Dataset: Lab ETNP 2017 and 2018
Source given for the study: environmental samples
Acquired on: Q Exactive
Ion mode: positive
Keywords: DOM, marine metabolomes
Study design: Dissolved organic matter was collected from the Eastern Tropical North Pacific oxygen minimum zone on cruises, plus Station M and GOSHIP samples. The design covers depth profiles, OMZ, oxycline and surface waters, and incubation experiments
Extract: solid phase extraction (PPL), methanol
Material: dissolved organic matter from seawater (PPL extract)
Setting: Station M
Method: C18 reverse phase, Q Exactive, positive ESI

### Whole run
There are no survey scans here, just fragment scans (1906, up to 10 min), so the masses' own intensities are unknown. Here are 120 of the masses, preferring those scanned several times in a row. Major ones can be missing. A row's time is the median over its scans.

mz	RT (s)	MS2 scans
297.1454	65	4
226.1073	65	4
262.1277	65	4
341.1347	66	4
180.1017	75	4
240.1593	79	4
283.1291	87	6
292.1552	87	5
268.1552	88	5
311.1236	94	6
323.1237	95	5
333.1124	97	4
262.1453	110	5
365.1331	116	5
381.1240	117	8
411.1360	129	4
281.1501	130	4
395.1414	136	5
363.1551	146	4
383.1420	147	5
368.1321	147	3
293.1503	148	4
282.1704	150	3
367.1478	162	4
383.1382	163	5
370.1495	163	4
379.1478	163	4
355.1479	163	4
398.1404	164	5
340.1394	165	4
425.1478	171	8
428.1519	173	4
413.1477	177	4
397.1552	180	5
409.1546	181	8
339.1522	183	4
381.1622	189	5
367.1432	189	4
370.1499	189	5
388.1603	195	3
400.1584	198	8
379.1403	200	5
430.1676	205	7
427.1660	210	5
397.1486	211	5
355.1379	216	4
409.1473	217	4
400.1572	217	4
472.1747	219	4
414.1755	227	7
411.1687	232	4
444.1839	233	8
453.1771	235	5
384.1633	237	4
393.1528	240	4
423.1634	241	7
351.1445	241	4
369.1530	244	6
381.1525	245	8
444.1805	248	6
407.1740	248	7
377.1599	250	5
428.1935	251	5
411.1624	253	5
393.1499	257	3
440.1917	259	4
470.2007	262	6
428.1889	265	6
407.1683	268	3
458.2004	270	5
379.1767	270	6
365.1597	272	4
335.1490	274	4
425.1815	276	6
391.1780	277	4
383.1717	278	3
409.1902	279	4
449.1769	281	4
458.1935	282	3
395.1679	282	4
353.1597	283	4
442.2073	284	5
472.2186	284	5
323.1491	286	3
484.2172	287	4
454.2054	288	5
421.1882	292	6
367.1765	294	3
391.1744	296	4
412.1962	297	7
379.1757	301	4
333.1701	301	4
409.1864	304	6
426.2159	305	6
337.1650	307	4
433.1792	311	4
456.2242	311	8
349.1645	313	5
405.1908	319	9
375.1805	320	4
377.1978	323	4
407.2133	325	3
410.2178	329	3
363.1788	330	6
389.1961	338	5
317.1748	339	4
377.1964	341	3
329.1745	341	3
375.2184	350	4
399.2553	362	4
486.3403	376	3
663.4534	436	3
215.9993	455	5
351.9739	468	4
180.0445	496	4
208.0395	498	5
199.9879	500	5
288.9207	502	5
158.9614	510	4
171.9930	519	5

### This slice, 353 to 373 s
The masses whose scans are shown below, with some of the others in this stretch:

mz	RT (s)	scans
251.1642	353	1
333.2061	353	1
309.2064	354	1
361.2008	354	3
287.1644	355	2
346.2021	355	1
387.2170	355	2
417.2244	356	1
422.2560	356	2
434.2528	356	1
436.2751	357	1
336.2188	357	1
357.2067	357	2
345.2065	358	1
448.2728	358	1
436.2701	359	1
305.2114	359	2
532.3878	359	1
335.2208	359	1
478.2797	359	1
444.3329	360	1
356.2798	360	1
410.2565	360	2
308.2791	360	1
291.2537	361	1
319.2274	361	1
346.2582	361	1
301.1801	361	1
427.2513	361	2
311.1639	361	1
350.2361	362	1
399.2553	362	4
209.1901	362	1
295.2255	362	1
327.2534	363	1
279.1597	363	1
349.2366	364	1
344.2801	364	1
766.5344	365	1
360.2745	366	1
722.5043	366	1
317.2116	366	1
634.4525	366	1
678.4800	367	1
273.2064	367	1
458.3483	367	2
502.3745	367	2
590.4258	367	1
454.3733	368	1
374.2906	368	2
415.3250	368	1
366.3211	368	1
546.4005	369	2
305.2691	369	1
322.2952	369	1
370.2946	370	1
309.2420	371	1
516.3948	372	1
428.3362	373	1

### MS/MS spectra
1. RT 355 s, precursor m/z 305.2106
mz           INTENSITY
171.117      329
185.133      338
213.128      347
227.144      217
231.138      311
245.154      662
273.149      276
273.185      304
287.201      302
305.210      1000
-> Ion formula C19H29O3+; adduct and structure open. This scan alone may not settle the call.
Annotated peaks: m/z 305.210 C19H29O3+ (precursor) | m/z 287.201 C19H27O2+ | m/z 273.185 C18H25O2+ | m/z 245.154 C16H21O2+ | m/z 231.138 C15H19O2+ | m/z 227.144 C16H19O+ | m/z 185.133 C14H17+ | m/z 171.117 C13H15+

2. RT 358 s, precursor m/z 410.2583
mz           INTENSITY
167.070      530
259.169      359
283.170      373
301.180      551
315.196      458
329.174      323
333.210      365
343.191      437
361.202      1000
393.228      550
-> Formula: undetermined. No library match.

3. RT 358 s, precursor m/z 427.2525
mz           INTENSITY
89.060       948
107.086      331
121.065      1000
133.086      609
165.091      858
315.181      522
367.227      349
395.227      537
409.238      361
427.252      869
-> Precursor loses CH4O to 395.227. Low-mass fragments fit 133.086 C6H13O3+, 121.065 C8H9O+, 107.086 C8H11+, 89.060 C4H9O2+. Formula candidates: C19H39O10+, score 0.12. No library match.

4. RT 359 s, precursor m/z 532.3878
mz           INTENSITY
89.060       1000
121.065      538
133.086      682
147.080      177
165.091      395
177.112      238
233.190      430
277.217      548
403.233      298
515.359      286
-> [M+NH4]+ of C28H50O8, probably CC(C)(C)CC(C)(C)c1ccc(OCCOCCOCCOCCOCCOCCOCCO)cc1.
Annotated peaks: m/z 515.359 C28H51O8+ | m/z 403.233 C20H35O8+ (*c1ccc(OCCOCCOCCOCCOCCOCCOCCO)cc1) | m/z 277.217 C18H29O2+ (*CCOCCOc1ccc(C(C)(C)CC(C)(C)C)cc1) | m/z 233.190 C16H25O+ (*CCOc1ccc(C(C)(C)CC(C)(C)C)cc1) | m/z 165.091 C10H13O2+ | m/z 147.080 C10H11O+ | m/z 121.065 C8H9O+
Structure candidates for C28H50O8 [M+NH4]+, most likely first: 0.72 CC(C)(C)CC(C)(C)c1ccc(OCCOCCOCCOCCOCCOCCOCCO)cc1 | 0.28 none of these

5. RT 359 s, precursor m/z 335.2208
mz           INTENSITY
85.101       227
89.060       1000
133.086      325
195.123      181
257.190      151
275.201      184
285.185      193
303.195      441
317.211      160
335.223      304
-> Ion formula C20H31O4+; adduct and structure open.
Annotated peaks: m/z 335.223 C20H31O4+ (precursor) | m/z 317.211 C20H29O3+ | m/z 303.195 C19H27O3+ | m/z 285.185 C19H25O2+ | m/z 275.201 C18H27O2+ | m/z 257.190 C18H25O+ | m/z 85.101 C6H13+

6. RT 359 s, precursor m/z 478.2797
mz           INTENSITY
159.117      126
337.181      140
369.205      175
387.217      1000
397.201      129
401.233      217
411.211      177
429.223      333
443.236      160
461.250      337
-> Tentative composition C26H40NO7+.
Annotated peaks: m/z 401.233 C24H33O5+ | m/z 397.201 C24H29O5+ | m/z 387.217 C23H31O5+ | m/z 369.205 C23H29O4+ | m/z 159.117 C12H15+
Structure candidates for C26H36O7 [M+NH4]+, most likely first: 0.23 Hydrocortisone aceponate, CCC(=O)OC1(C(=O)COC(C)=O)CCC2C3CCC4=CC(=O)CCC4(C)C3C(O)CC21C | 0.05 preaustinoid A1, C=C1C2(C)CC3C4(C)CCC(=O)OC(C)(C)C4CCC3(C)C1(C(=O)OC)C(=O)C(C)(O)C2=O | 0.72 none of these

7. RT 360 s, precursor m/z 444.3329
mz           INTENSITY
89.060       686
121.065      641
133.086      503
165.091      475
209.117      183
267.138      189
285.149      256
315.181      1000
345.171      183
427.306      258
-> Ion formula C24H46NO6+; adduct and structure open.
Annotated peaks: m/z 427.306 C24H43O6+ | m/z 315.181 C16H27O6+ | m/z 209.117 C12H17O3+ | m/z 165.091 C10H13O2+ | m/z 121.065 C8H9O+

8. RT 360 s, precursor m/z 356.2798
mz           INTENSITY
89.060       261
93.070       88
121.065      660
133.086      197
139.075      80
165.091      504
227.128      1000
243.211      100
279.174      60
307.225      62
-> Tentatively CC(C)(C)CC(C)(C)c1ccc(OCCOCCOCCO)cc1 (C20H34O4, [M+NH4]+).
Annotated peaks: m/z 243.211 C18H27+ | m/z 227.128 C12H19O4+ | m/z 165.091 C10H13O2+ | m/z 139.075 C8H11O2+ | m/z 121.065 C8H9O+ | m/z 93.070 C7H9+
Structure candidates for C20H34O4 [M+NH4]+, most likely first: 0.61 CC(C)(C)CC(C)(C)c1ccc(OCCOCCOCCO)cc1 | 0.06 CCCCCC(C)(C)c1ccc(OCCOCCOCCO)cc1 | 0.33 none of these

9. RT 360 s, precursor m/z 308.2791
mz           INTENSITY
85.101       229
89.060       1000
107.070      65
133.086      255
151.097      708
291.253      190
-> Tentatively 2-[2-(2-decoxyethoxy)ethoxy]ethanol, CCCCCCCCCCOCCOCCOCCO or a related isomer (C16H34O4, [M+NH4]+).
Annotated peaks: m/z 291.253 C16H35O4+ | m/z 151.097 C6H15O4+ | m/z 107.070 C4H11O3+ | m/z 85.101 C6H13+

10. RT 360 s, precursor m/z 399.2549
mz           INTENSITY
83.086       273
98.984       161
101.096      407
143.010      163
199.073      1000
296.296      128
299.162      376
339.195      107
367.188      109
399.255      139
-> Tentative composition C25H35O4+. This scan alone may not settle the call.

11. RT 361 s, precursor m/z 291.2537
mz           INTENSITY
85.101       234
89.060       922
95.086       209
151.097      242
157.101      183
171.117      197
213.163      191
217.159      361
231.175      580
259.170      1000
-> Ion formula C16H35O4+; adduct and structure open.

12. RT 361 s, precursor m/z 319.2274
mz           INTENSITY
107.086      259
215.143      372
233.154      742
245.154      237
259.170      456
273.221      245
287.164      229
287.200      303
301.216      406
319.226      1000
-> Ion formula C20H31O3+; adduct and structure open.
Annotated peaks: m/z 319.226 C20H31O3+ (precursor) | m/z 301.216 C20H29O2+ | m/z 287.200 C19H27O2+ | m/z 273.221 C19H29O+ | m/z 259.170 C17H23O2+ | m/z 245.154 C16H21O2+ | m/z 233.154 C15H21O2+ | m/z 215.143 C15H19O+ | m/z 107.086 C8H11+

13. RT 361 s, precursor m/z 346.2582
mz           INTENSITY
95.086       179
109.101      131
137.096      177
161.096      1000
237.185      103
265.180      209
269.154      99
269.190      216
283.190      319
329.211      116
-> Low-mass fragments fit 137.096 C9H13O+, 109.101 C8H13+, 95.086 C7H11+. Formula candidates: C18H36NO5+, score 0.23. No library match.

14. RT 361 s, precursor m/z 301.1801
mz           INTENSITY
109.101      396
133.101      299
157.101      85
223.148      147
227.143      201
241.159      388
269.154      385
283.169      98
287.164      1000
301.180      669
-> Ion formula C19H25O3+; adduct and structure open.
Annotated peaks: m/z 301.180 C19H25O3+ (precursor) | m/z 287.164 C18H23O3+ | m/z 283.169 C19H23O2+ | m/z 269.154 C18H21O2+ | m/z 241.159 C17H21O+ | m/z 227.143 C16H19O+ | m/z 223.148 C17H19+ | m/z 157.101 C12H13+ | m/z 133.101 C10H13+ | m/z 109.101 C8H13+

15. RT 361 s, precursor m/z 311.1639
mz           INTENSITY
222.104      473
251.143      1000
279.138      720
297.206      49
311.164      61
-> Ion formula C20H23O3+; adduct and structure open.
Annotated peaks: m/z 311.164 C20H23O3+ (precursor) | m/z 279.138 C19H19O2+ | m/z 251.143 C18H19O+ | m/z 222.104 C16H14O+•

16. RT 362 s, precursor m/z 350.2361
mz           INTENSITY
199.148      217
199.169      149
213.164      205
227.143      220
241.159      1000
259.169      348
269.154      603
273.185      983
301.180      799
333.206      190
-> Formula: undetermined. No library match.

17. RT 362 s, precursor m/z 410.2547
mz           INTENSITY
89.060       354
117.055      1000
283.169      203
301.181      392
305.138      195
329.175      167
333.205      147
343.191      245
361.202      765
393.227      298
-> Ion C22H36NO6+, likely [M+NH4]+ of C22H32O6; structure open.
Annotated peaks: m/z 393.227 C22H33O6+ | m/z 361.202 C21H29O5+ | m/z 343.191 C21H27O4+ | m/z 333.205 C20H29O4+ | m/z 329.175 C20H25O4+ | m/z 301.181 C19H25O3+ | m/z 283.169 C19H23O2+ | m/z 117.055 C5H9O3+

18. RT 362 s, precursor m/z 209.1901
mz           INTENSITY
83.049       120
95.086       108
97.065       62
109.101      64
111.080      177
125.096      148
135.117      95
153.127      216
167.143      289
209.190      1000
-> Ion formula C14H25O+; adduct and structure open.
Annotated peaks: m/z 209.190 C14H25O+ (precursor) | m/z 167.143 C11H19O+ | m/z 153.127 C10H17O+ | m/z 135.117 C10H15+ | m/z 125.096 C8H13O+ | m/z 111.080 C7H11O+ | m/z 109.101 C8H13+ | m/z 97.065 C6H9O+ | m/z 95.086 C7H11+ | m/z 83.049 C5H7O+

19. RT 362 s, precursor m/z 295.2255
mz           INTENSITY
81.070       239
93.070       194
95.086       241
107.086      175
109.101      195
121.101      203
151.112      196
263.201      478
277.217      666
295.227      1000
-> Ion formula C18H31O3+; adduct and structure open.
Annotated peaks: m/z 295.227 C18H31O3+ (precursor) | m/z 277.217 C18H29O2+ | m/z 263.201 C17H27O2+ | m/z 151.112 C10H15O+ | m/z 121.101 C9H13+ | m/z 109.101 C8H13+ | m/z 107.086 C8H11+ | m/z 95.086 C7H11+ | m/z 93.070 C7H9+ | m/z 81.070 C6H9+

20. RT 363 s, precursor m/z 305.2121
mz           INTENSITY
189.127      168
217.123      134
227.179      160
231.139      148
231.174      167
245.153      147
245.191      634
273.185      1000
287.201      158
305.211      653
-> Ion formula C19H29O3+; adduct and structure open.
Annotated peaks: m/z 305.211 C19H29O3+ (precursor) | m/z 287.201 C19H27O2+ | m/z 273.185 C18H25O2+ | m/z 245.191 C17H25O+ | m/z 245.153 C16H21O2+ | m/z 231.174 C16H23O+ | m/z 227.179 C17H23+ | m/z 217.123 C14H17O2+ | m/z 189.127 C13H17O+

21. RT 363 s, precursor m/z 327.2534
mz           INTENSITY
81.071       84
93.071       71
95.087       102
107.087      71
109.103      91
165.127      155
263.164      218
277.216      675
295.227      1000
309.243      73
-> Ion C19H35O4+, likely [M+H]+ of C19H34O4; structure open.
Annotated peaks: m/z 309.243 C19H33O3+ | m/z 295.227 C18H31O3+ | m/z 277.216 C18H29O2+ | m/z 165.127 C11H17O+
Structure candidates for C19H34O4 [M+H]+, most likely first: 0.22 methyl 9,12-dioxooctadecanoate, CCCCCCC(=O)CCC(=O)CCCCCCCC(=O)OC | 0.03 methyl 8,11-dioxooctadecanoate, CCCCCCCC(=O)CCC(=O)CCCCCCC(=O)OC | 0.75 none of these

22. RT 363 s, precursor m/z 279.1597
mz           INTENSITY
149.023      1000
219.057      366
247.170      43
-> [M+H]+ of C16H22O4; probably Dibutyl phthalate, CCCCOC(=O)c1ccccc1C(=O)OCCCC or a near isomer.
Annotated peaks: m/z 149.023 C8H5O3+

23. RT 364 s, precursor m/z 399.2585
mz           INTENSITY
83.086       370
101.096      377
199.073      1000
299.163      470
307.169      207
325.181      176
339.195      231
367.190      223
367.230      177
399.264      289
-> Low-mass fragments fit 101.096 C6H13O+, 83.086 C6H11+. Formula: undetermined. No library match.

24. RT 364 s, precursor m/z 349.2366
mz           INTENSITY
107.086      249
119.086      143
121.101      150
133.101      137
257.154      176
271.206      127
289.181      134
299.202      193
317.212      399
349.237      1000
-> Appears at about the same time as scan 21, and the two masses fit one molecule, C19H34O4, as [M+H]+ there and [M+Na]+ here. Without that clue: Ion formula C21H33O4+; adduct and structure open.
Annotated peaks: m/z 349.237 C21H33O4+ (precursor) | m/z 317.212 C20H29O3+ | m/z 299.202 C20H27O2+ | m/z 289.181 C18H25O3+ | m/z 271.206 C19H27O+ | m/z 133.101 C10H13+ | m/z 121.101 C9H13+ | m/z 119.086 C9H11+ | m/z 107.086 C8H11+

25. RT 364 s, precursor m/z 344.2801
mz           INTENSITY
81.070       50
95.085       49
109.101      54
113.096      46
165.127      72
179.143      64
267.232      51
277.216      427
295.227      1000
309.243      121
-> Appears at about the same time as scan 21, and together they fit one molecule, C19H34O4, as [M+H]+ there and [M+NH4]+ here. The ion is then C19H38NO4+.
Annotated peaks: m/z 309.243 C19H33O3+ | m/z 295.227 C18H31O3+ | m/z 277.216 C18H29O2+ | m/z 267.232 C17H31O2+ | m/z 179.143 C12H19O+ | m/z 165.127 C11H17O+ | m/z 113.096 C7H13O+ | m/z 109.101 C8H13+ | m/z 95.085 C7H11+ | m/z 81.070 C6H9+

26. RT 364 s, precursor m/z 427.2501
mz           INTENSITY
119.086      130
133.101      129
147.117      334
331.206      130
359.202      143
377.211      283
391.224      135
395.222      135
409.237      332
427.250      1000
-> Ion formula C26H35O5+; adduct and structure open.
Annotated peaks: m/z 427.250 C26H35O5+ (precursor) | m/z 409.237 C26H33O4+ | m/z 395.222 C25H31O4+ | m/z 377.211 C25H29O3+ | m/z 359.202 C25H27O2+ | m/z 331.206 C24H27O+ | m/z 147.117 C11H15+ | m/z 133.101 C10H13+ | m/z 119.086 C9H11+

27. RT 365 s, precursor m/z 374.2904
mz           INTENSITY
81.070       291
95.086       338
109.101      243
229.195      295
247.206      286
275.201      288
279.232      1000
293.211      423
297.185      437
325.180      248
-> Ion C20H40NO5+, likely [M+NH4]+ of C20H36O5; structure open.
Annotated peaks: m/z 293.211 C18H29O3+ | m/z 279.232 C18H31O2+ | m/z 275.201 C18H27O2+ | m/z 247.206 C17H27O+ | m/z 229.195 C17H25+ | m/z 109.101 C8H13+ | m/z 95.086 C7H11+ | m/z 81.070 C6H9+

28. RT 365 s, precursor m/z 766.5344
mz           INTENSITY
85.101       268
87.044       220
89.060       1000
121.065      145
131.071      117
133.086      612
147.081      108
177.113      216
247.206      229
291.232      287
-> Tentatively CCCCCCCCCc1ccc(OCCOCCOCCOCCOCCOCCOCCOCCOCCOCCOCCOCCO)cc1 or a related isomer (C39H72O13, [M+NH4]+).
Annotated peaks: m/z 291.232 C19H31O2+ | m/z 247.206 C17H27O+ | m/z 177.113 C8H17O4+ | m/z 147.081 C10H11O+ | m/z 133.086 C6H13O3+ | m/z 131.071 C6H11O3+ | m/z 121.065 C8H9O+ | m/z 89.060 C4H9O2+ | m/z 87.044 C4H7O2+ | m/z 85.101 C6H13+
Structure candidates for C39H72O13 [M+NH4]+, most likely first: 0.33 CCCCCCCCCc1ccc(OCCOCCOCCOCCOCCOCCOCCOCCOCCOCCOCCOCCO)cc1 | 0.04 CCCCCCC(C)(C)c1ccc(OCCOCCOCCOCCOCCOCCOCCOCCOCCOCCOCCOCCO)cc1 | 0.63 none of these

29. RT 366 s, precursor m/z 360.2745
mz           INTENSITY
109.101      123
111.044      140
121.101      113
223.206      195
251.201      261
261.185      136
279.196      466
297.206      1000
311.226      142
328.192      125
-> Ion C19H38NO5+, likely [M+NH4]+ of C19H34O5; structure open.
Annotated peaks: m/z 297.206 C17H29O4+ | m/z 279.196 C17H27O3+ | m/z 261.185 C17H25O2+ | m/z 251.201 C16H27O2+ | m/z 223.206 C15H27O+ | m/z 121.101 C9H13+ | m/z 111.044 C6H7O2+ | m/z 109.101 C8H13+

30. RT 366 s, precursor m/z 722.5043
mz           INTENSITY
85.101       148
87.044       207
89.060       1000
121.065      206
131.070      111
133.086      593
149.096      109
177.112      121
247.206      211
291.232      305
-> Tentatively CCCCCCCCCc1ccc(OCCOCCOCCOCCOCCOCCOCCOCCOCCOCCOCCO)cc1 or a related isomer (C37H68O12, [M+NH4]+). Likely class: Phenol ethers.
Annotated peaks: m/z 291.232 C19H31O2+ | m/z 247.206 C17H27O+ | m/z 177.112 C8H17O4+ | m/z 149.096 C10H13O+ | m/z 133.086 C6H13O3+ | m/z 131.070 C6H11O3+ | m/z 121.065 C8H9O+ | m/z 89.060 C4H9O2+ | m/z 87.044 C4H7O2+ | m/z 85.101 C6H13+
Structure candidates for C37H68O12 [M+NH4]+, most likely first: 0.37 CCCCCCCCCc1ccc(OCCOCCOCCOCCOCCOCCOCCOCCOCCOCCOCCO)cc1 | 0.11 CCCCCCC(C)(C)c1ccc(OCCOCCOCCOCCOCCOCCOCCOCCOCCOCCOCCO)cc1 | 0.06 CCC(C)CCC(CC)c1ccc(OCCOCCOCCOCCOCCOCCOCCOCCOCCOCCOCCO)cc1 | 0.46 none of these

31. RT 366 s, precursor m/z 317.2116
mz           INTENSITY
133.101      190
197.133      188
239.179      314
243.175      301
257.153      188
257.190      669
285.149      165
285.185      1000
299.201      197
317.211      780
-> Ion formula C20H29O3+; adduct and structure open.
Annotated peaks: m/z 317.211 C20H29O3+ (precursor) | m/z 299.201 C20H27O2+ | m/z 285.185 C19H25O2+ | m/z 257.190 C18H25O+ | m/z 257.153 C17H21O2+ | m/z 243.175 C17H23O+ | m/z 239.179 C18H23+ | m/z 197.133 C15H17+ | m/z 133.101 C10H13+

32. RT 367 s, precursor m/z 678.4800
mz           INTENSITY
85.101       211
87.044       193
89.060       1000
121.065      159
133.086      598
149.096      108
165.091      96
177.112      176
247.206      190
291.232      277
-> Tentatively CCCCCCCCCc1ccc(OCCOCCOCCOCCOCCOCCOCCOCCOCCOCCO)cc1 or a related isomer (C35H64O11, [M+NH4]+). Likely class: Phenol ethers.
Annotated peaks: m/z 291.232 C19H31O2+ | m/z 247.206 C17H27O+ | m/z 177.112 C8H17O4+ | m/z 165.091 C10H13O2+ | m/z 149.096 C10H13O+ | m/z 133.086 C6H13O3+ | m/z 121.065 C8H9O+ | m/z 89.060 C4H9O2+ | m/z 87.044 C4H7O2+ | m/z 85.101 C6H13+
Structure candidates for C35H64O11 [M+NH4]+, most likely first: 0.18 CCCCCCCCCc1ccc(OCCOCCOCCOCCOCCOCCOCCOCCOCCOCCO)cc1 | 0.14 CCCCCCC(C)(C)c1ccc(OCCOCCOCCOCCOCCOCCOCCOCCOCCOCCO)cc1 | 0.06 CC(C)CC(C)CC(C)c1ccc(OCCOCCOCCOCCOCCOCCOCCOCCOCCOCCO)cc1 | 0.62 none of these

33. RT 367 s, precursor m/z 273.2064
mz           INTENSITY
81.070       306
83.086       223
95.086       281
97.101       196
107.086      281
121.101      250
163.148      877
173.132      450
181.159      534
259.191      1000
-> Ion C15H29O4+, likely [M+H]+ of C15H28O4; structure open. Likely class: Fatty Acyls.
Annotated peaks: m/z 259.191 C14H27O4+ | m/z 181.159 C12H21O+ | m/z 173.132 C13H17+ | m/z 163.148 C12H19+ | m/z 121.101 C9H13+ | m/z 107.086 C8H11+ | m/z 97.101 C7H13+ | m/z 95.086 C7H11+ | m/z 83.086 C6H11+ | m/z 81.070 C6H9+
Structure candidates for C15H28O4 [M+H]+, most likely first: 0.15 Dimethyl brassylate, COC(=O)CCCCCCCCCCCC(=O)OC | 0.85 none of these

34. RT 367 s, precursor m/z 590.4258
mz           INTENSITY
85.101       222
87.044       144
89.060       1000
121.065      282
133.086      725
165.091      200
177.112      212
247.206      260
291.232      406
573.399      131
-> Tentatively CCCCCCCCCc1ccc(OCCOCCOCCOCCOCCOCCOCCOCCO)cc1 or a related isomer (C31H56O9, [M+NH4]+). Likely class: Phenol ethers.
Annotated peaks: m/z 573.399 C31H57O9+ | m/z 291.232 C19H31O2+ | m/z 247.206 C17H27O+ | m/z 165.091 C10H13O2+ | m/z 121.065 C8H9O+ | m/z 87.044 C4H7O2+ | m/z 85.101 C6H13+
Structure candidates for C31H56O9 [M+NH4]+, most likely first: 0.30 CCCCCCCCCc1ccc(OCCOCCOCCOCCOCCOCCOCCOCCO)cc1 | 0.20 CCCCCCC(C)(C)c1ccc(OCCOCCOCCOCCOCCOCCOCCOCCO)cc1 | 0.50 none of these

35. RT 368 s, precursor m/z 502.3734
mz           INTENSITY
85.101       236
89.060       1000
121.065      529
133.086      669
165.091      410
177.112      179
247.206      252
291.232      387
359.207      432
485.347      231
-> Ion C27H52NO7+, likely [M+NH4]+ of C27H48O7; structure open.
Annotated peaks: m/z 485.347 C27H49O7+ | m/z 359.207 C18H31O7+ | m/z 247.206 C17H27O+ | m/z 165.091 C10H13O2+ | m/z 121.065 C8H9O+ | m/z 85.101 C6H13+
Structure candidates for C27H48O7 [M+NH4]+, most likely first: 0.21 CCCCCCC(C)(C)c1ccc(OCCOCCOCCOCCOCCOCCO)cc1 | 0.14 CCCCCCCCCc1ccc(OCCOCCOCCOCCOCCOCCO)cc1 | 0.65 none of these

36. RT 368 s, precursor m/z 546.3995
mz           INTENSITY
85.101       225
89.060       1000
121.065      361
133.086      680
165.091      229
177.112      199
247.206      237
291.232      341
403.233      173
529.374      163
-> Tentatively CCCCCCCCCc1ccc(OCCOCCOCCOCCOCCOCCOCCO)cc1 or a related isomer (C29H52O8, [M+NH4]+). Likely class: Benzene and substituted derivatives.
Annotated peaks: m/z 529.374 C29H53O8+ | m/z 403.233 C20H35O8+ | m/z 291.232 C19H31O2+ | m/z 247.206 C17H27O+ | m/z 165.091 C10H13O2+ | m/z 121.065 C8H9O+ | m/z 85.101 C6H13+
Structure candidates for C29H52O8 [M+NH4]+, most likely first: 0.22 CCCCCCCCCc1ccc(OCCOCCOCCOCCOCCOCCOCCO)cc1 | 0.18 CCCCCCC(C)(C)c1ccc(OCCOCCOCCOCCOCCOCCOCCO)cc1 | 0.60 none of these

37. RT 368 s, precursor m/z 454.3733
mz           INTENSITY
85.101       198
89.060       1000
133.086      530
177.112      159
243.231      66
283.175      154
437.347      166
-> Tentatively CCCCCCCCCCCOCCOCCOCCOCCOCCOCCO or a related isomer (C23H48O7, [M+NH4]+). Likely class: Organooxygen compounds.
Annotated peaks: m/z 437.347 C23H49O7+ | m/z 283.175 C12H27O7+ | m/z 243.231 C15H31O2+ | m/z 177.112 C8H17O4+ | m/z 133.086 C6H13O3+ | m/z 89.060 C4H9O2+ | m/z 85.101 C6H13+

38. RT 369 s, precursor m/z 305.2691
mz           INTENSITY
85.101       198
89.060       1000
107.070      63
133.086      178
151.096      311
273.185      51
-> [M+H]+ of C17H36O4; probably 2-[2-(2-undecoxyethoxy)ethoxy]ethanol, CCCCCCCCCCCOCCOCCOCCO or a near isomer. Likely class: Organooxygen compounds.
Annotated peaks: m/z 151.096 C6H15O4+ | m/z 107.070 C4H11O3+ | m/z 85.101 C6H13+

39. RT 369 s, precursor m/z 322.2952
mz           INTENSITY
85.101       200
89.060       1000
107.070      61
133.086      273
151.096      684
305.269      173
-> Elutes with scan 38, and the two masses fit one molecule, C17H36O4, as [M+H]+ there and [M+NH4]+ here. Tentatively 2-[2-(2-undecoxyethoxy)ethoxy]ethanol, CCCCCCCCCCCOCCOCCOCCO or a related isomer (C17H36O4, [M+NH4]+).
Annotated peaks: m/z 305.269 C17H37O4+ | m/z 151.096 C6H15O4+ | m/z 107.070 C4H11O3+ | m/z 85.101 C6H13+

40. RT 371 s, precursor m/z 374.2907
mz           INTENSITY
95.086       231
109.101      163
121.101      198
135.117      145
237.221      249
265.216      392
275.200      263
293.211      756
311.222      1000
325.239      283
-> Ion C20H40NO5+, likely [M+NH4]+ of C20H36O5; structure open.
Annotated peaks: m/z 325.239 C19H33O4+ | m/z 311.222 C18H31O4+ | m/z 293.211 C18H29O3+ | m/z 275.200 C18H27O2+ | m/z 265.216 C17H29O2+ | m/z 237.221 C16H29O+ | m/z 135.117 C10H15+ | m/z 121.101 C9H13+ | m/z 109.101 C8H13+ | m/z 95.086 C7H11+

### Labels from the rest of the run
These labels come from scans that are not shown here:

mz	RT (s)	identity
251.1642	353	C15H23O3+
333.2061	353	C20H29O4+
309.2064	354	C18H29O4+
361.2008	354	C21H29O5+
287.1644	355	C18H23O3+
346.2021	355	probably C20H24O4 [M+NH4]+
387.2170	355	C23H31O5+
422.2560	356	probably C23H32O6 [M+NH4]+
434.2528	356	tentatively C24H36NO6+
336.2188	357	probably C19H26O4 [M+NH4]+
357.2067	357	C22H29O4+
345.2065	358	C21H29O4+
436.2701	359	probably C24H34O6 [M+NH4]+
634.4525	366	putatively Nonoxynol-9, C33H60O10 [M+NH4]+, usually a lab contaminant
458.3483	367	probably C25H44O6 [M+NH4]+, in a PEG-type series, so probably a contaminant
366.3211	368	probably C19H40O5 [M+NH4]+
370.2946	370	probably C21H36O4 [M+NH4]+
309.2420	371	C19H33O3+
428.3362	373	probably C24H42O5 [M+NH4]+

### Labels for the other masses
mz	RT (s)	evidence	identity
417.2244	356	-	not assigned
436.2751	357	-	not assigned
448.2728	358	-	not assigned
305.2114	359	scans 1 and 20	probably C19H29O3+
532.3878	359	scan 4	likely CC(C)(C)CC(C)(C)c1ccc(OCCOCCOCCOCCOCCOCCOCCO)cc1, C28H50O8 [M+NH4]+, usually a lab contaminant
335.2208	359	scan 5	C20H31O4+
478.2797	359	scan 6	tentatively C26H40NO7+
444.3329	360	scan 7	C24H46NO6+
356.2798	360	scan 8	tentatively CC(C)(C)CC(C)(C)c1ccc(OCCOCCOCCO)cc1, C20H34O4 [M+NH4]+, usually a lab contaminant
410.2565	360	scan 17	probably C22H32O6 [M+NH4]+
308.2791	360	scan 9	tentatively 2-[2-(2-decoxyethoxy)ethoxy]ethanol or an isomer, C16H34O4 [M+NH4]+, usually a lab contaminant
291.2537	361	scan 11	probably C16H35O4+
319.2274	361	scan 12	C20H31O3+
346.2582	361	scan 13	not assigned
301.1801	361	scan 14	C19H25O3+
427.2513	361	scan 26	C26H35O5+
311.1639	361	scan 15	C20H23O3+
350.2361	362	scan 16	not assigned
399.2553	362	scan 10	tentatively C25H35O4+
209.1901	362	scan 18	C14H25O+
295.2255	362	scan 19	C18H31O3+
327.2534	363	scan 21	probably C19H34O4 [M+H]+
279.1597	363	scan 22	likely Dibutyl phthalate or an isomer, C16H22O4 [M+H]+, usually a lab contaminant
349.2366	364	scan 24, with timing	C21H33O4+, though it may just be [M+Na]+ of the molecule that gives 327.2534 (C19H34O4)
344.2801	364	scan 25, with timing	probably [M+NH4]+ of the molecule that gives 327.2534 (C19H34O4)
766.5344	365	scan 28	tentatively CCCCCCCCCc1ccc(OCCOCCOCCOCCOCCOCCOCCOCCOCCOCCOCCOCCO)cc1 or an isomer, C39H72O13 [M+NH4]+, usually a lab contaminant
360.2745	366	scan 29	probably C19H34O5 [M+NH4]+
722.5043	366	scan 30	tentatively CCCCCCCCCc1ccc(OCCOCCOCCOCCOCCOCCOCCOCCOCCOCCOCCO)cc1 or an isomer, C37H68O12 [M+NH4]+, usually a lab contaminant
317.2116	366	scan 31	C20H29O3+
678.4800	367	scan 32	tentatively CCCCCCCCCc1ccc(OCCOCCOCCOCCOCCOCCOCCOCCOCCOCCO)cc1 or an isomer, C35H64O11 [M+NH4]+, usually a lab contaminant
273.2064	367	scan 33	probably C15H28O4 [M+H]+
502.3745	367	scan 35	probably C27H48O7 [M+NH4]+, in a PEG-type series, so probably a contaminant
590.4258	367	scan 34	tentatively CCCCCCCCCc1ccc(OCCOCCOCCOCCOCCOCCOCCOCCO)cc1 or an isomer, C31H56O9 [M+NH4]+, usually a lab contaminant
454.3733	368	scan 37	tentatively CCCCCCCCCCCOCCOCCOCCOCCOCCOCCO or an isomer, C23H48O7 [M+NH4]+, usually a lab contaminant
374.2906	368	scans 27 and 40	probably C20H36O5 [M+NH4]+
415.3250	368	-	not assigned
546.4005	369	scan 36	tentatively CCCCCCCCCc1ccc(OCCOCCOCCOCCOCCOCCOCCO)cc1 or an isomer, C29H52O8 [M+NH4]+, usually a lab contaminant
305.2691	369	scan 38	likely 2-[2-(2-undecoxyethoxy)ethoxy]ethanol or an isomer, C17H36O4 [M+H]+, usually a lab contaminant
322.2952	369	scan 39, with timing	probably [M+NH4]+ of the molecule that gives 305.2691 (likely 2-[2-(2-undecoxyethoxy)ethoxy]ethanol or an isomer), usually a lab contaminant
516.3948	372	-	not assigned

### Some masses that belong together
- At 363 s, 2 masses probably come from one molecule, C19H34O4: 327.2534 [M+H]+ and 344.2801 [M+NH4]+.
- At 369 s, 2 masses probably come from one molecule, likely 2-[2-(2-undecoxyethoxy)ethoxy]ethanol or an isomer (C17H36O4), usually a lab contaminant: 305.2691 [M+H]+ and 322.2952 [M+NH4]+.